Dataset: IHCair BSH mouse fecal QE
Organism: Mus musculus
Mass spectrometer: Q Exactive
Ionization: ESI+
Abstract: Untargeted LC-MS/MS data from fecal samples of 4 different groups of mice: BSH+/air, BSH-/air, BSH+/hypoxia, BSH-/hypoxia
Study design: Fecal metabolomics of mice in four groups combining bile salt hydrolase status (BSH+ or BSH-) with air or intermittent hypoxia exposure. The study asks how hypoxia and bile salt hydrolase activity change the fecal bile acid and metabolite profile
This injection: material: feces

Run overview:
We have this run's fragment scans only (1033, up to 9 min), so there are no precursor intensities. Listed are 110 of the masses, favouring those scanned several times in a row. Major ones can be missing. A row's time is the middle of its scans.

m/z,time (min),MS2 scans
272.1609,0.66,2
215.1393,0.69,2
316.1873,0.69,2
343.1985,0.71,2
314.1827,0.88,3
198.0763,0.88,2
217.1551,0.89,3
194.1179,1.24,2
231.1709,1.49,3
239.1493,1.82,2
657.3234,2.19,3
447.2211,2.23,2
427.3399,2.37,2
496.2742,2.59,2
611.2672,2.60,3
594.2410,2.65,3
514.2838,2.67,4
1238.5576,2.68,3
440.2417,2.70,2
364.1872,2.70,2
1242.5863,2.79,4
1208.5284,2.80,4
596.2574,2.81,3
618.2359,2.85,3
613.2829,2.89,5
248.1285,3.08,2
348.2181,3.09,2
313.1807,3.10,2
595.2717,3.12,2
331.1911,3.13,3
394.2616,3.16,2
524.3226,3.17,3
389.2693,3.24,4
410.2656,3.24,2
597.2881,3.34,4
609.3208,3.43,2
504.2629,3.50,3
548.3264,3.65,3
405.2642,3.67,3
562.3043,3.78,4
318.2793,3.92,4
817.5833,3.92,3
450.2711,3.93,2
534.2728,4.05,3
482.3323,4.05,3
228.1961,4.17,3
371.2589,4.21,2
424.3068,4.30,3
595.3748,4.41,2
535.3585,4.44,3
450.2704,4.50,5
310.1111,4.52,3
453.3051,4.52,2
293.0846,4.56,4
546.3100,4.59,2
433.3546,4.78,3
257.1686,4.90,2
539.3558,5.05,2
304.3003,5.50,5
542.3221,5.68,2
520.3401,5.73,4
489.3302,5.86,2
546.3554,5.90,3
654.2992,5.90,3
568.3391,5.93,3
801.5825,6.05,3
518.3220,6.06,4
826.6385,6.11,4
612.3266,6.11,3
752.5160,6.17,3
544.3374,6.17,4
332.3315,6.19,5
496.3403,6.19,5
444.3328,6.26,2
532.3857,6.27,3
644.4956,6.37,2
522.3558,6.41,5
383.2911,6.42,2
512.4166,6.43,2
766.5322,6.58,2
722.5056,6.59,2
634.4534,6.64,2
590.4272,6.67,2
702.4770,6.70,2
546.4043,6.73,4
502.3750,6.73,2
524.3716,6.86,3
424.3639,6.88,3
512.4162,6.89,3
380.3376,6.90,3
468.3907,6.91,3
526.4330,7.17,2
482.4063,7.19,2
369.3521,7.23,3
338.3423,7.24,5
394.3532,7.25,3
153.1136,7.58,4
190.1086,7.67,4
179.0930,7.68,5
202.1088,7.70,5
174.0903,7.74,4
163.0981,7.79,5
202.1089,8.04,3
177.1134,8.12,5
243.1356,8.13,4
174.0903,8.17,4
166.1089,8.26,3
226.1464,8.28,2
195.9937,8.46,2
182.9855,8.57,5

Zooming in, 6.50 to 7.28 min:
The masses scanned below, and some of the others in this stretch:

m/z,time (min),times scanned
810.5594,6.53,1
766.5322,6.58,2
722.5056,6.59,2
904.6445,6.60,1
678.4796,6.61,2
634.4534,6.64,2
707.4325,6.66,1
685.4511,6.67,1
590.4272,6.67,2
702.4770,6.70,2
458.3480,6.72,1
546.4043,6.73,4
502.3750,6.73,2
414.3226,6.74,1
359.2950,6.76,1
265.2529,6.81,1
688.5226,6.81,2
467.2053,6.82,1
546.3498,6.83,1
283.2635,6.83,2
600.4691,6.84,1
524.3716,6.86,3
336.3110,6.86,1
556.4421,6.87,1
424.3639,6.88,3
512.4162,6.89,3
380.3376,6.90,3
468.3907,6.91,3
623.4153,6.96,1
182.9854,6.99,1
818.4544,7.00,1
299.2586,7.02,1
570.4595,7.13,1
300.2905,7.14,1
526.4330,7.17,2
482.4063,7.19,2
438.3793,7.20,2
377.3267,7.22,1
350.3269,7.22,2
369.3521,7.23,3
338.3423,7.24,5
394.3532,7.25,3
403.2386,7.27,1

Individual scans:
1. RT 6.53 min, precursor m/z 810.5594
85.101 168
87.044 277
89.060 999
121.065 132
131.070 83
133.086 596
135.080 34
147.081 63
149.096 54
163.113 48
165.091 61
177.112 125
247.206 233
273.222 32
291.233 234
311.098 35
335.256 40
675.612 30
Tentatively CCCCCCCCCc1ccc(OCCOCCOCCOCCOCCOCCOCCOCCOCCOCCOCCOCCOCCO)cc1 or a related isomer (C41H76O14, [M+NH4]+).
Annotated peaks:
291.233: C19H31O2+
247.206: C17H27O+
177.112: C8H17O4+
165.091: C10H13O2+
163.113: C11H15O+
149.096: C10H13O+
147.081: C10H11O+
133.086: C6H13O3+
131.070: C6H11O3+
121.065: C8H9O+
89.060: C4H9O2+
87.044: C4H7O2+
85.101: C6H13+
Ranked candidates for C41H76O14 [M+NH4]+:
CCCCCCCCCc1ccc(OCCOCCOCCOCCOCCOCCOCCOCCOCCOCCOCCOCCOCCO)cc1: 23%
CCCCCCC(C)(C)c1ccc(OCCOCCOCCOCCOCCOCCOCCOCCOCCOCCOCCOCCOCCO)cc1: 5%
CCC(C)CCC(CC)c1ccc(OCCOCCOCCOCCOCCOCCOCCOCCOCCOCCOCCOCCOCCO)cc1: 5%
CCCCCC(C)(CC)c1ccc(OCCOCCOCCOCCOCCOCCOCCOCCOCCOCCOCCOCCOCCO)cc1: 3%
none of these: 64%

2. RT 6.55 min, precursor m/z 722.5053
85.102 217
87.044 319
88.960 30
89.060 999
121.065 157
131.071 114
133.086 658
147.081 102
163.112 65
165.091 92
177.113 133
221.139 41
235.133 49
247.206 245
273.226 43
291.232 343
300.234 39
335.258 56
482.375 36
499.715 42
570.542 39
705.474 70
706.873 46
Tentatively CCCCCCCCCc1ccc(OCCOCCOCCOCCOCCOCCOCCOCCOCCOCCOCCO)cc1 or a related isomer (C37H68O12, [M+NH4]+).
Annotated peaks:
335.258: C21H35O3+
291.232: C19H31O2+
247.206: C17H27O+
235.133: C14H19O3+
221.139: C10H21O5+
177.113: C8H17O4+
165.091: C10H13O2+
163.112: C11H15O+
147.081: C10H11O+
133.086: C6H13O3+
131.071: C6H11O3+
121.065: C8H9O+
89.060: C4H9O2+
87.044: C4H7O2+
85.102: C6H13+
Ranked candidates for C37H68O12 [M+NH4]+:
CCCCCCCCCc1ccc(OCCOCCOCCOCCOCCOCCOCCOCCOCCOCCOCCO)cc1: 37%
CCCCCCC(C)(C)c1ccc(OCCOCCOCCOCCOCCOCCOCCOCCOCCOCCOCCO)cc1: 11%
CCC(C)CCC(CC)c1ccc(OCCOCCOCCOCCOCCOCCOCCOCCOCCOCCOCCO)cc1: 6%
none of these: 46%

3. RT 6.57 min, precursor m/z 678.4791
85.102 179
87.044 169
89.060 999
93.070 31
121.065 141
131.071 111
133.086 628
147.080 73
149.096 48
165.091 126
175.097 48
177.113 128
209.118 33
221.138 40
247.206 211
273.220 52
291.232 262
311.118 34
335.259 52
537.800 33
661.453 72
Tentatively CCCCCCCCCc1ccc(OCCOCCOCCOCCOCCOCCOCCOCCOCCOCCO)cc1 or a related isomer (C35H64O11, [M+NH4]+). Likely class: Phenol ethers.
Annotated peaks:
661.453: C35H65O11+ (loss of NH3)
335.259: C21H35O3+
291.232: C19H31O2+
247.206: C17H27O+
177.113: C8H17O4+
175.097: C8H15O4+
165.091: C10H13O2+
149.096: C10H13O+
147.080: C10H11O+
133.086: C6H13O3+
131.071: C6H11O3+
121.065: C8H9O+
89.060: C4H9O2+
87.044: C4H7O2+
85.102: C6H13+
Ranked candidates for C35H64O11 [M+NH4]+:
CCCCCCCCCc1ccc(OCCOCCOCCOCCOCCOCCOCCOCCOCCOCCO)cc1: 18%
CCCCCCC(C)(C)c1ccc(OCCOCCOCCOCCOCCOCCOCCOCCOCCOCCO)cc1: 14%
CC(C)CC(C)CC(C)c1ccc(OCCOCCOCCOCCOCCOCCOCCOCCOCCOCCO)cc1: 6%
none of these: 62%

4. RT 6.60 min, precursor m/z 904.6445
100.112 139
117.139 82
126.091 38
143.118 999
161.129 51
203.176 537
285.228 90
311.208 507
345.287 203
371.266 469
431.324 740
Small ions: 161.129 C7H17N2O2+, 143.118 C7H15N2O+, 117.139 C6H17N2+, 100.112 C6H14N+.

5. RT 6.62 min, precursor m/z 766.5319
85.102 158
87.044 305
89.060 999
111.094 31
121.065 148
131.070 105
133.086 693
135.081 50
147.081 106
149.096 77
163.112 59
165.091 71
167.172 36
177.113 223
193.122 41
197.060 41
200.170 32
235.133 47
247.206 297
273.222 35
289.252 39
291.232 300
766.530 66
Tentatively CCCCCCCCCc1ccc(OCCOCCOCCOCCOCCOCCOCCOCCOCCOCCOCCOCCO)cc1 or a related isomer (C39H72O13, [M+NH4]+).
Annotated peaks:
766.530: precursor
291.232: C19H31O2+
247.206: C17H27O+
235.133: C14H19O3+
197.060: C13H9O2+
177.113: C8H17O4+
165.091: C10H13O2+
163.112: C11H15O+
149.096: C10H13O+
147.081: C10H11O+
135.081: C9H11O+
133.086: C6H13O3+
131.070: C6H11O3+
121.065: C8H9O+
89.060: C4H9O2+
87.044: C4H7O2+
85.102: C6H13+
Ranked candidates for C39H72O13 [M+NH4]+:
CCCCCCCCCc1ccc(OCCOCCOCCOCCOCCOCCOCCOCCOCCOCCOCCOCCO)cc1: 33%
CCCCCCC(C)(C)c1ccc(OCCOCCOCCOCCOCCOCCOCCOCCOCCOCCOCCOCCO)cc1: 4%
none of these: 63%

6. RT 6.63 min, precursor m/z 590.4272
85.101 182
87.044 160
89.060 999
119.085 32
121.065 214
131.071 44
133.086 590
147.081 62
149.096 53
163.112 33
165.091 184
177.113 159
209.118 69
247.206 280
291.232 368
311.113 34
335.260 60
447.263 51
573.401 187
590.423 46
Tentatively CCCCCCCCCc1ccc(OCCOCCOCCOCCOCCOCCOCCOCCO)cc1 or a related isomer (C31H56O9, [M+NH4]+).
Annotated peaks:
590.423: precursor
573.401: C31H57O9+ (loss of NH3)
291.232: C19H31O2+
247.206: C17H27O+
209.118: C12H17O3+
165.091: C10H13O2+
149.096: C10H13O+
147.081: C10H11O+
131.071: C6H11O3+
121.065: C8H9O+
87.044: C4H7O2+
85.101: C6H13+
Ranked candidates for C31H56O9 [M+NH4]+:
CCCCCCCCCc1ccc(OCCOCCOCCOCCOCCOCCOCCOCCO)cc1: 30%
CCCCCCC(C)(C)c1ccc(OCCOCCOCCOCCOCCOCCOCCOCCO)cc1: 20%
none of these: 50%

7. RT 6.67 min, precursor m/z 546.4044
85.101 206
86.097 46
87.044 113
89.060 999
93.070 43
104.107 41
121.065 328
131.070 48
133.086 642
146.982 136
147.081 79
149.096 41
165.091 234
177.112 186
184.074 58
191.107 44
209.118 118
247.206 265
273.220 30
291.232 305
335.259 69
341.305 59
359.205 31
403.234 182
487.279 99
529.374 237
Small ions: 133.086 C6H13O3+, 121.065 C8H9O+, 89.060 C4H9O2+, 87.044 C4H7O2+, 85.101 C6H13+. Commonly read as 133.086 (polyethylene glycol unit), 89.060 (polyethylene glycol unit), though other structures fit.

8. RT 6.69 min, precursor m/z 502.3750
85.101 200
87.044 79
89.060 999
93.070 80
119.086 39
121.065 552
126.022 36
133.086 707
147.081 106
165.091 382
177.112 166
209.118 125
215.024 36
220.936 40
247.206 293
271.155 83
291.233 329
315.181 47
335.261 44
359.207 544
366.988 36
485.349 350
Ion C27H52NO7+, likely [M+NH4]+ of C27H48O7; structure open. Likely class: Benzene and substituted derivatives.
Annotated peaks:
485.349: C27H49O7+ (loss of NH3)
359.207: C18H31O7+
315.181: C16H27O6+
271.155: C14H23O5+
247.206: C17H27O+
209.118: C12H17O3+
165.091: C10H13O2+
147.081: C10H11O+
121.065: C8H9O+
93.070: C7H9+
87.044: C4H7O2+
85.101: C6H13+
Ranked candidates for C27H48O7 [M+NH4]+:
CCCCCCC(C)(C)c1ccc(OCCOCCOCCOCCOCCOCCO)cc1: 21%
CCCCCCCCCc1ccc(OCCOCCOCCOCCOCCOCCO)cc1: 14%
none of these: 65%

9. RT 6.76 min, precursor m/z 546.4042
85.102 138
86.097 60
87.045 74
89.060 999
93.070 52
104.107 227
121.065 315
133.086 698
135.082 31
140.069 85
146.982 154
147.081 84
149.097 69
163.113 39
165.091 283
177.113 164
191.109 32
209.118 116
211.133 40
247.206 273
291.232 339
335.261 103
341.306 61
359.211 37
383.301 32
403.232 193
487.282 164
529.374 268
Best ion formula, uncertain: C30H52N5O4+. This spectrum alone may not be enough to confirm it.
Annotated peaks:
529.374: C30H49N4O4+ (loss of NH3)
341.306: C21H41O3+
335.261: C24H33N+•
291.232: C19H31O2+
247.206: C17H27O+
209.118: C12H17O3+
165.091: C10H13O2+
149.097: C10H13O+
147.081: C10H11O+
121.065: C8H9O+
104.107: C5H14NO+
93.070: C7H9+
87.045: C4H7O2+
86.097: C5H12N+
85.102: C6H13+
Ranked candidates for C30H51N5O4 [M+H]+:
CNC(C(=O)NC(C(=O)N(C)C(C(=O)NC(C(=O)NCCc1ccccc1)C(C)C)C(C)C)C(C)C)C(C)C: 28%
Rhabdopeptide K, CNC(C(=O)NC(C(=O)NC(C(=O)N(C)C(C(=O)NCCc1ccccc1)C(C)C)C(C)C)C(C)C)C(C)C: 5%
none of these: 67%

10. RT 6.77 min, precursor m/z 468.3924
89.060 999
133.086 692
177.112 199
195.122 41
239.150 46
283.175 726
Ion C24H54NO7+, likely [M+NH4]+ of C24H50O7; structure open. Likely class: Organooxygen compounds.
Annotated peaks:
283.175: C12H27O7+
239.150: C10H23O6+
195.122: C8H19O5+
Ranked candidates for C24H50O7 [M+NH4]+:
Hexaethylene glycol monododecyl ether, CCCCCCCCCCCCOCCOCCOCCOCCOCCOCCO: 14%
CCCCCCCCCCC(C)OCCOCCOCCOCCOCCOCCO (in silico): 10%
CC(C)CC(C)CC(CC(C)C)OCCOCCOCCOCCOCCOCCO: 5%
none of these: 71%

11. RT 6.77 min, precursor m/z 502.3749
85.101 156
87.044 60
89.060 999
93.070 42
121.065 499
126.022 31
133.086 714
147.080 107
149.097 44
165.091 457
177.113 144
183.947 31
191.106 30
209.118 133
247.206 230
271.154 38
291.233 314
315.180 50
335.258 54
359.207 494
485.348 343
Ion C27H52NO7+, likely [M+NH4]+ of C27H48O7; structure open. Likely class: Benzene and substituted derivatives.
Annotated peaks:
485.348: C27H49O7+ (loss of NH3)
359.207: C18H31O7+
315.180: C16H27O6+
247.206: C17H27O+
209.118: C12H17O3+
165.091: C10H13O2+
149.097: C10H13O+
147.080: C10H11O+
121.065: C8H9O+
93.070: C7H9+
87.044: C4H7O2+
85.101: C6H13+
Ranked candidates for C27H48O7 [M+NH4]+:
CCCCCCC(C)(C)c1ccc(OCCOCCOCCOCCOCCOCCO)cc1: 21%
CCCCCCCCCc1ccc(OCCOCCOCCOCCOCCOCCO)cc1: 14%
none of these: 65%

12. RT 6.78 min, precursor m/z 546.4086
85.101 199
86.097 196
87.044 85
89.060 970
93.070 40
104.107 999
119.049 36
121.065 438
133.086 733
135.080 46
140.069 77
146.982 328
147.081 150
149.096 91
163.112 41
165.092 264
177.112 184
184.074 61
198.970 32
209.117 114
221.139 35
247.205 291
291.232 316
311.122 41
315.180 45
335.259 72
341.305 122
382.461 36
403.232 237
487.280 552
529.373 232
Small ions: 165.092 C10H13O2+, 149.096 C10H13O+, 133.086 C6H13O3+, 121.065 C8H9O+, 104.107 C5H14NO+, 89.060 C4H9O2+, 87.044 C4H7O2+, 86.097 C5H12N+, 85.101 C6H13+. Commonly read as 133.086 (polyethylene glycol unit), 104.107 (choline), 89.060 (polyethylene glycol unit), though other structures fit.

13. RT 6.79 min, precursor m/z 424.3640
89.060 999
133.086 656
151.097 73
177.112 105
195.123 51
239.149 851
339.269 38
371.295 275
[M+NH4]+ of C22H46O6; probably Laureth-5, CCCCCCCCCCCCOCCOCCOCCOCCOCCO or a near isomer. Likely class: Organooxygen compounds.
Annotated peaks:
239.149: C10H23O6+
195.123: C8H19O5+
151.097: C6H15O4+
Ranked candidates for C22H46O6 [M+NH4]+:
Laureth-5, CCCCCCCCCCCCOCCOCCOCCOCCOCCO: 48%
CCCCCCCCCCC(C)OCCOCCOCCOCCOCCO: 17%
CCCCCCCCCC(CC)OCCOCCOCCOCCOCCO: 9%
CCCCCCCC(CCCC)OCCOCCOCCOCCOCCO: 4%
none of these: 22%

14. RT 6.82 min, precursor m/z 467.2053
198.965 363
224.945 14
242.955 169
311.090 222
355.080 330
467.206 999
Tentative formulas, best first: C19H35N2O9S+ 0.15.

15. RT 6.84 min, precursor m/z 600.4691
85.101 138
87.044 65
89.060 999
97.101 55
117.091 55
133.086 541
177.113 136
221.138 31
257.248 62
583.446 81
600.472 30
Tentatively CCCCCCCCCCOCC(C)OCC(C)OCCOCCOCCOCCOCCOCCOCCO or a related isomer (C30H62O10, [M+NH4]+). Likely class: Organooxygen compounds.
Annotated peaks:
600.472: precursor
257.248: C16H33O2+
177.113: C8H17O4+
133.086: C6H13O3+
117.091: C6H13O2+
97.101: C7H13+
89.060: C4H9O2+
87.044: C4H7O2+
85.101: C6H13+

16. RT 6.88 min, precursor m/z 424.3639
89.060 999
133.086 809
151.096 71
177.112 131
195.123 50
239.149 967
[M+NH4]+ of C22H46O6; probably Laureth-5, CCCCCCCCCCCCOCCOCCOCCOCCOCCO or a near isomer. Likely class: Organooxygen compounds.
Annotated peaks:
239.149: C10H23O6+
195.123: C8H19O5+
151.096: C6H15O4+
Ranked candidates for C22H46O6 [M+NH4]+:
Laureth-5, CCCCCCCCCCCCOCCOCCOCCOCCOCCO: 49%
CCCCCCCCCCC(C)OCCOCCOCCOCCOCCO: 17%
CCCCCCCCCC(CC)OCCOCCOCCOCCOCCO: 9%
CCCCCCCC(CCCC)OCCOCCOCCOCCOCCO: 4%
none of these: 21%

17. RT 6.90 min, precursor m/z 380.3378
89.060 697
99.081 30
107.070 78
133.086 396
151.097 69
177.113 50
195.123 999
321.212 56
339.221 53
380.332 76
Tentatively 3,6,9,12-Tetraoxatetracosan-1-ol, CCCCCCCCCCCCOCCOCCOCCOCCO or a related isomer (C20H42O5, [M+NH4]+).
Annotated peaks:
195.123: C8H19O5+
151.097: C6H15O4+
107.070: C4H11O3+

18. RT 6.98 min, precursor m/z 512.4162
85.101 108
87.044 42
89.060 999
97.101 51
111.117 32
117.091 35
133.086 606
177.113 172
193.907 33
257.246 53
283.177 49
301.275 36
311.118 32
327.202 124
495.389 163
[M+NH4]+ of C26H54O8; probably Dodecylheptaglycol, CCCCCCCCCCCCOCCOCCOCCOCCOCCOCCOCCO or a near isomer.
Annotated peaks:
495.389: C26H55O8+ (loss of NH3)
327.202: C14H31O8+
283.177: C12H27O7+
177.113: C8H17O4+
133.086: C6H13O3+
97.101: C7H13+
89.060: C4H9O2+
87.044: C4H7O2+
85.101: C6H13+

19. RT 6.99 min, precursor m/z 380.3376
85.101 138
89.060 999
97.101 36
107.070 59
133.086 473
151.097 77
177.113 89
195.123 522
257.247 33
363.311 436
[M+NH4]+ of C20H42O5; probably 3,6,9,12-Tetraoxatetracosan-1-ol, CCCCCCCCCCCCOCCOCCOCCOCCO or a near isomer. Likely class: Organooxygen compounds.
Annotated peaks:
363.311: C20H43O5+ (loss of NH3)
195.123: C8H19O5+
151.097: C6H15O4+
107.070: C4H11O3+
85.101: C6H13+

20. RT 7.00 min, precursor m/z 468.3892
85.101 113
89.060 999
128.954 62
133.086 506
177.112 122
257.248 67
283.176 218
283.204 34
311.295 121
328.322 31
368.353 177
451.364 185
Ion C24H54NO7+, likely [M+NH4]+ of C24H50O7; structure open. Likely class: Organooxygen compounds.
Annotated peaks:
451.364: C24H51O7+ (loss of NH3)
368.353: C23H46NO2+
283.176: C12H27O7+
257.248: C16H33O2+
85.101: C6H13+
Ranked candidates for C24H50O7 [M+NH4]+:
Hexaethylene glycol monododecyl ether, CCCCCCCCCCCCOCCOCCOCCOCCOCCOCCO: 38%
CCCCCCCCCCC(C)OCCOCCOCCOCCOCCOCCO (in silico): 5%
none of these: 57%

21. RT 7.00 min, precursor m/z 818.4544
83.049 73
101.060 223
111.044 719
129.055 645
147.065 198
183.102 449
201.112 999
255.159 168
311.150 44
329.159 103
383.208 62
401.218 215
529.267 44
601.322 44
[M+NH4]+ of C40H64O16; best candidate, uncertain: O=C1CCCCC(=O)OCCCCOC(=O)CCCCC(=O)OCCCCOC(=O)CCCCC(=O)OCCCCOC(=O)CCCCC(=O)OCCCCO1.
Annotated peaks:
601.322: C30H49O12+
529.267: C26H41O11+
401.218: C20H33O8+
383.208: C20H31O7+
329.159: C16H25O7+
311.150: C16H23O6+
255.159: C14H23O4+
201.112: C10H17O4+
183.102: C10H15O3+
147.065: C6H11O4+
129.055: C6H9O3+
111.044: C6H7O2+
101.060: C5H9O2+
83.049: C5H7O+
Ranked candidates for C40H64O16 [M+NH4]+:
O=C1CCCCC(=O)OCCCCOC(=O)CCCCC(=O)OCCCCOC(=O)CCCCC(=O)OCCCCOC(=O)CCCCC(=O)OCCCCO1: 61%
none of these: 39%

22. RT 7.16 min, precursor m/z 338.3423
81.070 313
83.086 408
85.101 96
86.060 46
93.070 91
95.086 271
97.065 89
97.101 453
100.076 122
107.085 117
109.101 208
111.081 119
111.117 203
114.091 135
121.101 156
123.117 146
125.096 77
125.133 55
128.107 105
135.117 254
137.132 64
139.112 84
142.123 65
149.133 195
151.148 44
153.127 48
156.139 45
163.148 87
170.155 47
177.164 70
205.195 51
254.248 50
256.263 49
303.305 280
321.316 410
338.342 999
Ion C22H44NO+, likely [M+H]+ of C22H43NO; structure open. Likely class: Fatty Acyls.
Annotated peaks:
338.342: precursor
321.316: C22H41O+ (loss of NH3)
303.305: C22H39+ (loss of H2O + NH3)
256.263: C16H34NO+ (loss of C6H10)
254.248: C16H32NO+ (loss of C6H12)
177.164: C13H21+
170.155: C10H20NO+
163.148: C12H19+
156.139: C9H18NO+
153.127: C10H17O+
151.148: C11H19+
149.133: C11H17+
142.123: C8H16NO+
139.112: C9H15O+
137.132: C10H17+
135.117: C10H15+
128.107: C7H14NO+
125.133: C9H17+
125.096: C8H13O+
123.117: C9H15+
121.101: C9H13+
114.091: C6H12NO+
111.117: C8H15+
111.081: C7H11O+
109.101: C8H13+
107.085: C8H11+
100.076: C5H10NO+
97.101: C7H13+
97.065: C6H9O+
95.086: C7H11+
93.070: C7H9+
86.060: C4H8NO+
85.101: C6H13+
83.086: C6H11+
81.070: C6H9+

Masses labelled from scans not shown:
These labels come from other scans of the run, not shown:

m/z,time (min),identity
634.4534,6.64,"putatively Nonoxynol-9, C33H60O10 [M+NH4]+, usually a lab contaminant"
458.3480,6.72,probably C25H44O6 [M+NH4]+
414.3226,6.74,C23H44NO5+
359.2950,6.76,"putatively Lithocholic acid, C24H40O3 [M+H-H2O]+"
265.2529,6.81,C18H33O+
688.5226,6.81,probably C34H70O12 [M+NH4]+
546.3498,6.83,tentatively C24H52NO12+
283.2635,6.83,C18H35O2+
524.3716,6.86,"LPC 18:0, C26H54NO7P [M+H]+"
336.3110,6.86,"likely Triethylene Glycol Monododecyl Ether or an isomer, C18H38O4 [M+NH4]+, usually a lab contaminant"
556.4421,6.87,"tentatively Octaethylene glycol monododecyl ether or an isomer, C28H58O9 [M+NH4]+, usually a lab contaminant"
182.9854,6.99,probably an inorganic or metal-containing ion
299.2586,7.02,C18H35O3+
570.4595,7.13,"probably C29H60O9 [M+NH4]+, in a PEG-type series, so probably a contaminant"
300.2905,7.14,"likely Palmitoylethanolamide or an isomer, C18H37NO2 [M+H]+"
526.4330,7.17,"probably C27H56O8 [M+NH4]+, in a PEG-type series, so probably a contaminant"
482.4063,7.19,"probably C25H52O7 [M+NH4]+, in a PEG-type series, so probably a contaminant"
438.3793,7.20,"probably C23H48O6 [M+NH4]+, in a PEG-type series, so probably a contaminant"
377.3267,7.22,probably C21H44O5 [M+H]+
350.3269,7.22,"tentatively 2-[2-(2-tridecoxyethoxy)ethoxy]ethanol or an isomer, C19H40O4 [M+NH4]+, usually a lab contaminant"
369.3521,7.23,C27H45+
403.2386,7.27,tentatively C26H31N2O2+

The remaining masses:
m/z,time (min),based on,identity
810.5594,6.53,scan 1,"tentatively CCCCCCCCCc1ccc(OCCOCCOCCOCCOCCOCCOCCOCCOCCOCCOCCOCCOCCO)cc1 or an isomer, C41H76O14 [M+NH4]+, usually a lab contaminant"
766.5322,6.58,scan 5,"tentatively CCCCCCCCCc1ccc(OCCOCCOCCOCCOCCOCCOCCOCCOCCOCCOCCOCCO)cc1 or an isomer, C39H72O13 [M+NH4]+, usually a lab contaminant"
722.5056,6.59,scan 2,"tentatively CCCCCCCCCc1ccc(OCCOCCOCCOCCOCCOCCOCCOCCOCCOCCOCCO)cc1 or an isomer, C37H68O12 [M+NH4]+, usually a lab contaminant"
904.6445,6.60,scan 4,unassigned
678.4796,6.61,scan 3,"tentatively CCCCCCCCCc1ccc(OCCOCCOCCOCCOCCOCCOCCOCCOCCOCCO)cc1 or an isomer, C35H64O11 [M+NH4]+, usually a lab contaminant"
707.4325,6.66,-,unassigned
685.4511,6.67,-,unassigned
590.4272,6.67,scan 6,"tentatively CCCCCCCCCc1ccc(OCCOCCOCCOCCOCCOCCOCCOCCO)cc1 or an isomer, C31H56O9 [M+NH4]+, usually a lab contaminant"
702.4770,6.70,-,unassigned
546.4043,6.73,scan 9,tentatively C30H52N5O4+
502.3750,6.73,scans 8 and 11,probably C27H48O7 [M+NH4]+
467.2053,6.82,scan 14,unassigned
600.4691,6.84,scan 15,"tentatively CCCCCCCCCCOCC(C)OCC(C)OCCOCCOCCOCCOCCOCCOCCO or an isomer, C30H62O10 [M+NH4]+, usually a lab contaminant"
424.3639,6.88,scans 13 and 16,"likely Laureth-5 or an isomer, C22H46O6 [M+NH4]+, usually a lab contaminant"
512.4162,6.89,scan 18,"likely Dodecylheptaglycol or an isomer, C26H54O8 [M+NH4]+, usually a lab contaminant"
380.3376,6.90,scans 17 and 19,"likely 3,6,9,12-Tetraoxatetracosan-1-ol or an isomer, C20H42O5 [M+NH4]+, usually a lab contaminant"
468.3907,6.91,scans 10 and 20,"probably C24H50O7 [M+NH4]+, in a PEG-type series, so probably a contaminant"
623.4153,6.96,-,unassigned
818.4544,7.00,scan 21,"tentatively O=C1CCCCC(=O)OCCCCOC(=O)CCCCC(=O)OCCCCOC(=O)CCCCC(=O)OCCCCOC(=O)CCCCC(=O)OCCCCO1, C40H64O16 [M+NH4]+, usually a lab contaminant"
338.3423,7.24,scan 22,probably C22H43NO [M+H]+
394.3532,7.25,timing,probably [M+NH4]+ of the molecule that gives 377.3267 (C21H44O5)

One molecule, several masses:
- At 7.22 min, 2 masses probably come from one molecule, C21H44O5: 377.3267 [M+H]+ and 394.3532 [M+NH4]+.